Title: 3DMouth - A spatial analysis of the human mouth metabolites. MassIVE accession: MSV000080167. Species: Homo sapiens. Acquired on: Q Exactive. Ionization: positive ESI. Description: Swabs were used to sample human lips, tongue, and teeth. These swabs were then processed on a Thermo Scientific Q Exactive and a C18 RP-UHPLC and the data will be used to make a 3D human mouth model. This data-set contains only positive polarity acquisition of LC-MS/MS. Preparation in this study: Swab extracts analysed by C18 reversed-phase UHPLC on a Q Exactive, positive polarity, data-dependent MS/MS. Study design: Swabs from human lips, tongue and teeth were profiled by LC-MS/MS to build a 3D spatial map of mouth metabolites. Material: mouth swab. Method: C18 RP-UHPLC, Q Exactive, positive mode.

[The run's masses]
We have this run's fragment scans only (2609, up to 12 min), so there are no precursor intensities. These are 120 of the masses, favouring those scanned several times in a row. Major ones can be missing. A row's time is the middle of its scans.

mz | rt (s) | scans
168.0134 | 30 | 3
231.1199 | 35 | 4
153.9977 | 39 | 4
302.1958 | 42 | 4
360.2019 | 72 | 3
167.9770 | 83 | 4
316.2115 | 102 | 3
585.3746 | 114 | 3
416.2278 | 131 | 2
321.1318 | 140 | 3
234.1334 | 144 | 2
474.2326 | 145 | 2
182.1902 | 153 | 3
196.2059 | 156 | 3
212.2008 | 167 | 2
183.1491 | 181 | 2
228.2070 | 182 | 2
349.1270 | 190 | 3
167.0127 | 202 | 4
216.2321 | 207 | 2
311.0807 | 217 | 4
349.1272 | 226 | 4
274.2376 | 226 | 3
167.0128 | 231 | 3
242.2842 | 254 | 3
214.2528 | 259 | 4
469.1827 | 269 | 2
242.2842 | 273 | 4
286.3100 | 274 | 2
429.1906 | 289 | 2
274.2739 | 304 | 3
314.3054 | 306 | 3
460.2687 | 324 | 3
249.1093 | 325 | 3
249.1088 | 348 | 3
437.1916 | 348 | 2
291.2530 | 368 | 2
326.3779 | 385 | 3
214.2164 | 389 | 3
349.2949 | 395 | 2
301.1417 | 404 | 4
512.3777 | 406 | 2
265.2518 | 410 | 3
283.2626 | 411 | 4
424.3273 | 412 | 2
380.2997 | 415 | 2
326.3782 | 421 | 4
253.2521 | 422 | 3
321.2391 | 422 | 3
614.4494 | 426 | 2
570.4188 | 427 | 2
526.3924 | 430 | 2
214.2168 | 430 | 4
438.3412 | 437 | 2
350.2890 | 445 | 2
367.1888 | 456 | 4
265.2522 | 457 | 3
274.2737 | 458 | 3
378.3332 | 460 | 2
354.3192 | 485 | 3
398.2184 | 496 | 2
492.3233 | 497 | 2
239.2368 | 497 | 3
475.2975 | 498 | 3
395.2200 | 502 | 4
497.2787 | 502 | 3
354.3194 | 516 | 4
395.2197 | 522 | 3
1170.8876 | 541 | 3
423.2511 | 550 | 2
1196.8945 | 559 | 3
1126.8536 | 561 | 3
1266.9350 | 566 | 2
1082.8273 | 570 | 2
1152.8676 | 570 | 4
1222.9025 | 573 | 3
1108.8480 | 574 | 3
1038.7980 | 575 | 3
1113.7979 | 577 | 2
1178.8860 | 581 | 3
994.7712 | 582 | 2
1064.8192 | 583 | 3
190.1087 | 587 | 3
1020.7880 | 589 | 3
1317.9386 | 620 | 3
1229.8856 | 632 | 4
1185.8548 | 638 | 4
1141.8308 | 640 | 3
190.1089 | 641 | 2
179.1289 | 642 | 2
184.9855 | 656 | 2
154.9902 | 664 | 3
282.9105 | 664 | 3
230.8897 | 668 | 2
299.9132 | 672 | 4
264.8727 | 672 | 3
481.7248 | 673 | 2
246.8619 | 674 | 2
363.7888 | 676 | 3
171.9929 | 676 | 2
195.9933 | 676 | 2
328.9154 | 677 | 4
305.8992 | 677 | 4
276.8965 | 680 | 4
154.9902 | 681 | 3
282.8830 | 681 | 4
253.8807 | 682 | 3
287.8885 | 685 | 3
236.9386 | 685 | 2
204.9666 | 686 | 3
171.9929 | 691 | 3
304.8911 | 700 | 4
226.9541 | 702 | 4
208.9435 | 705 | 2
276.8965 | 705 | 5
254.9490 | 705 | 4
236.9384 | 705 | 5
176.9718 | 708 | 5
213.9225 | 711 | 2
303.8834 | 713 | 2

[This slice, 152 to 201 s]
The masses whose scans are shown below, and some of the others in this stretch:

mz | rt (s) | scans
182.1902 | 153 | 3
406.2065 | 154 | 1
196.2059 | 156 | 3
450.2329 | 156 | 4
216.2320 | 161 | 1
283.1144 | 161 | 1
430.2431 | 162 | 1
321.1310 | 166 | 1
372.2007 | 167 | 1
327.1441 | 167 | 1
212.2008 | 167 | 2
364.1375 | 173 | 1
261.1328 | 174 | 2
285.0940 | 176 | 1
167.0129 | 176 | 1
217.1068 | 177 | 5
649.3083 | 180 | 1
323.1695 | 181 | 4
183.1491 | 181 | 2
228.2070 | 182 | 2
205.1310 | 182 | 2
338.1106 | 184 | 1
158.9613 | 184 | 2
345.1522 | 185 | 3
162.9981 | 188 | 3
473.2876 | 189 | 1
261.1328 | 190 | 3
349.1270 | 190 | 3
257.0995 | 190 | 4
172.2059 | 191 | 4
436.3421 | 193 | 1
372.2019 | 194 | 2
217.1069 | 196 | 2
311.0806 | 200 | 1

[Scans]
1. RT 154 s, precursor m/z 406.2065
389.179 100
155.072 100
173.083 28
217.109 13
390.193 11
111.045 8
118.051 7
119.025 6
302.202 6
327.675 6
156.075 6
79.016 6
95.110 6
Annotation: Composition C16H33NNaO9+; not identified further. Another ion of the same compound would help confirm this. Confidence 0.98.
Peak assignments: 79.016 = C3H4NaO+; 111.045 = C6H7O2+; 118.051 = C4H8NO3+; 389.179 = C16H30NaO9+ (loss of NH3)

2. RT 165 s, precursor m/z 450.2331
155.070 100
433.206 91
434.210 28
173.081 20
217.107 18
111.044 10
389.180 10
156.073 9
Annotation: Composition C18H37NNaO10+; not identified further. Another ion of the same compound would help confirm this. Confidence 0.95.
Peak assignments: 111.044 = C6H7O2+; 155.070 = C8H11O3+; 389.180 = C16H30NaO9+ (loss of C2H7NO); 433.206 = C18H34NaO10+ (loss of NH3)

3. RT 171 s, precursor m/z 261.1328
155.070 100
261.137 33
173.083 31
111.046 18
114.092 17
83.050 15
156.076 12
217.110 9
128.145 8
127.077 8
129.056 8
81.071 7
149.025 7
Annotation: Likely magnesium adduct ion: MgC12H19N3O2+. Confidence 0.65.

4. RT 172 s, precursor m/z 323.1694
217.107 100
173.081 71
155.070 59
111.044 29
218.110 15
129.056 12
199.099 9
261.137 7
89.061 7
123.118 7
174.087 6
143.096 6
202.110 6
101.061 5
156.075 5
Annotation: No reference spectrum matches. No confident formula. By mass alone: 111.044 C6H7O2+, 101.061 C5H9O2+.

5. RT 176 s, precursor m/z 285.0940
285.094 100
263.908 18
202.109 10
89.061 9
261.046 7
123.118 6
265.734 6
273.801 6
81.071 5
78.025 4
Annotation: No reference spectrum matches. No confident formula. By mass alone: 81.071 C6H9+.

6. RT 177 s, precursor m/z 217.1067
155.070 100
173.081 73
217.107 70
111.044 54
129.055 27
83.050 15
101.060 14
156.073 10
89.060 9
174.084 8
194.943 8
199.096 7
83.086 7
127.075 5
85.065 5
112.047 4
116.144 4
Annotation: Ion formula probably C9H14N4NaO+. This spectrum alone may not be enough to confirm it. Confidence 0.68.
Peak assignments: 83.050 = C5H7O+; 83.086 = C6H11+; 85.065 = C5H9O+; 111.044 = C4H5N3O+•; 129.055 = C7H8NNa+•; 173.081 = C7H10N4Na+ (loss of C2H4O); 199.096 = C9H12N4Na+ (loss of H2O); 217.107 = C9H14N4NaO+ precursor

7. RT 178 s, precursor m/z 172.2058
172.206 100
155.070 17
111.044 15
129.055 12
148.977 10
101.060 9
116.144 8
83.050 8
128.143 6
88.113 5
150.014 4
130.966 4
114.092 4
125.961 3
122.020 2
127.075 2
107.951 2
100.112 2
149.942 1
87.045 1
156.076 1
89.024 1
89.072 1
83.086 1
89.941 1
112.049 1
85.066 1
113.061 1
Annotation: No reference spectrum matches. No confident formula. Precursor loses C4H8 to 116.144. By mass alone: 116.144 C7H18N+, 100.112 C6H14N+, 88.113 C5H14N+.

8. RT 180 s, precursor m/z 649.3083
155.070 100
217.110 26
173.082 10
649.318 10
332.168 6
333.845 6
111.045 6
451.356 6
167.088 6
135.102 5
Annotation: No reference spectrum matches. No confident formula. By mass alone: 173.082 C8H13O4+, 111.045 C6H7O2+.

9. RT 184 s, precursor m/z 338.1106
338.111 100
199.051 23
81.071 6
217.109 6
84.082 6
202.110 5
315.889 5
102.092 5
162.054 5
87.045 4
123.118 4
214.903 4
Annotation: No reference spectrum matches. No confident formula. By mass alone: 87.045 C4H7O2+.

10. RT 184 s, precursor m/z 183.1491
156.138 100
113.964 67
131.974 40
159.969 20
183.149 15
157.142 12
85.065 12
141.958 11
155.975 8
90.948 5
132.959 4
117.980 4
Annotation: Ion formula probably C10H19N2O+. A better scan would help confirm this. Much of the strong signal is not assigned to this ion.

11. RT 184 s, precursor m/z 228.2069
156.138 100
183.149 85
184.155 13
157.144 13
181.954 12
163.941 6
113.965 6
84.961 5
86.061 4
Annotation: Ion formula probably C12H26N3O+. This spectrum alone may not be enough to confirm it.

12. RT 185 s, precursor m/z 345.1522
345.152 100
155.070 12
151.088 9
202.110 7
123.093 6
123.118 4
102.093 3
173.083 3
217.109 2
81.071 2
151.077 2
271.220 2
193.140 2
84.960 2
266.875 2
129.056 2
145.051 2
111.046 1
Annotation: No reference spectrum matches. No confident formula. By mass alone: 173.083 C9H9N4+, 123.118 C9H15+.

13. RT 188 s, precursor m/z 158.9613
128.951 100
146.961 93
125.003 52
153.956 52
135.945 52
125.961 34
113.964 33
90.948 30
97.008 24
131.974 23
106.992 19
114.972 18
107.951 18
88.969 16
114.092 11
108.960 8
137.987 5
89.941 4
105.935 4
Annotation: Reads as salt cluster ion. Confidence 0.80.

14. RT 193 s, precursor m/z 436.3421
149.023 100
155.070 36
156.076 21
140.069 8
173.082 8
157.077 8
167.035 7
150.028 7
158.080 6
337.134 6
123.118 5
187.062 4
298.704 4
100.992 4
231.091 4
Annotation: Ion C26H46NO4+, likely [M+NH4]+ of C26H42O4; structure open. Confidence 0.86. Class: Benzene and substituted derivatives. A better scan would help confirm this.
Structure candidates for C26H42O4 [M+NH4]+, most likely first: Dinonyl phthalate, CCCCCCCCCOC(=O)c1ccccc1C(=O)OCCCCCCCCC 0.10; Octyl decyl phthalate, CCCCCCCCCCOC(=O)c1ccccc1C(=O)OCCCCCCCC 0.05; 1-O-heptyl 2-O-undecyl benzene-1,2-dicarboxylate, CCCCCCCCCCCOC(=O)c1ccccc1C(=O)OCCCCCCC 0.03; bis(2-ethylheptyl) benzene-1,2-dicarboxylate, CCCCCC(CC)COC(=O)c1ccccc1C(=O)OCC(CC)CCCCC 0.03; none of these 0.79
Peak assignments: 123.118 = C9H15+; 149.023 = C8H5O3+; 155.070 = C8H11O3+; 167.035 = C8H7O4+; 173.082 = C8H13O4+

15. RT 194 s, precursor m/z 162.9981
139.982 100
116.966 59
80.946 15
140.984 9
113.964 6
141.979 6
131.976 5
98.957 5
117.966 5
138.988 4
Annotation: Reads as inorganic or metal-containing ion. Confidence 0.80.

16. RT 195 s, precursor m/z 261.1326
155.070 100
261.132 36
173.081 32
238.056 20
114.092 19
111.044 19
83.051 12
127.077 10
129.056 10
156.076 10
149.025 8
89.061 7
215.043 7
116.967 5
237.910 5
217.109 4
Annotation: Likely magnesium adduct ion: MgC12H19N3O2+. Confidence 0.65.

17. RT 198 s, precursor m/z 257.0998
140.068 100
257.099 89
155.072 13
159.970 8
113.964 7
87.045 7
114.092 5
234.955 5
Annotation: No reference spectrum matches. No confident formula. By mass alone: 87.045 C4H7O2+.

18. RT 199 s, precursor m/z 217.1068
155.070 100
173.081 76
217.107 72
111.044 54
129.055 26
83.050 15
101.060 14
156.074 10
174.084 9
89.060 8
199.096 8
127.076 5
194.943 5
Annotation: Ion formula probably C9H14N4NaO+. This spectrum alone may not be enough to confirm it. Confidence 0.68.
Peak assignments: 83.050 = C5H7O+; 111.044 = C4H5N3O+•; 129.055 = C7H8NNa+•; 173.081 = C7H10N4Na+ (loss of C2H4O); 199.096 = C9H12N4Na+ (loss of H2O); 217.107 = C9H14N4NaO+ precursor

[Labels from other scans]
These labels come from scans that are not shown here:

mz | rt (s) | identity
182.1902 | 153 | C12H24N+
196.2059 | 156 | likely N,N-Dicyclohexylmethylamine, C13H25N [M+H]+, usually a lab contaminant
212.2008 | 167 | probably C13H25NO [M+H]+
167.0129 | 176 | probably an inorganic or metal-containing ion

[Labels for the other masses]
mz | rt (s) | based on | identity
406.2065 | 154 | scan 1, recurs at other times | probably C16H33NNaO9+ (perhaps background, or a peak's tail)
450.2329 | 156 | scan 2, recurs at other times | probably C18H37NNaO10+ (perhaps background, or a peak's tail)
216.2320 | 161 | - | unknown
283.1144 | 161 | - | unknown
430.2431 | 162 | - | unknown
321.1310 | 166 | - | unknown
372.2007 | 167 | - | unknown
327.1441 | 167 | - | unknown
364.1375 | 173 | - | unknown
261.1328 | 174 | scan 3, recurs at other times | probably a magnesium adduct ion (perhaps background, or a peak's tail)
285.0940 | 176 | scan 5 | unknown
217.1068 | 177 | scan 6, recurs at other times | tentatively C9H14N4NaO+ (perhaps background, or a peak's tail)
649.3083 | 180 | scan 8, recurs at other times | unknown (perhaps background, or a peak's tail)
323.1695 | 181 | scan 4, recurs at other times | unknown (perhaps background, or a peak's tail)
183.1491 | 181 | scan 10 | tentatively C10H19N2O+ (the spectrum may be mixed)
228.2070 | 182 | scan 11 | tentatively C12H26N3O+
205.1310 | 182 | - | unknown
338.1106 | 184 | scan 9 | unknown
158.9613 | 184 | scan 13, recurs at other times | probably a salt cluster ion (perhaps background, or a peak's tail)
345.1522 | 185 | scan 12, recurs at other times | unknown (perhaps background, or a peak's tail)
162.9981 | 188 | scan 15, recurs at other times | probably an inorganic or metal-containing ion (perhaps background, or a peak's tail)
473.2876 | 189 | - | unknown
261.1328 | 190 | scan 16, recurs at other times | probably a magnesium adduct ion (perhaps background, or a peak's tail)
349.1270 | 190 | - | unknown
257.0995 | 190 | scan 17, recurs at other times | unknown (perhaps background, or a peak's tail)
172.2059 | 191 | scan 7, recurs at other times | unknown (perhaps background, or a peak's tail)
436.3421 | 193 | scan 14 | probably C26H42O4 [M+NH4]+
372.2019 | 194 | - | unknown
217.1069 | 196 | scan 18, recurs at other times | tentatively C9H14N4NaO+ (perhaps background, or a peak's tail)
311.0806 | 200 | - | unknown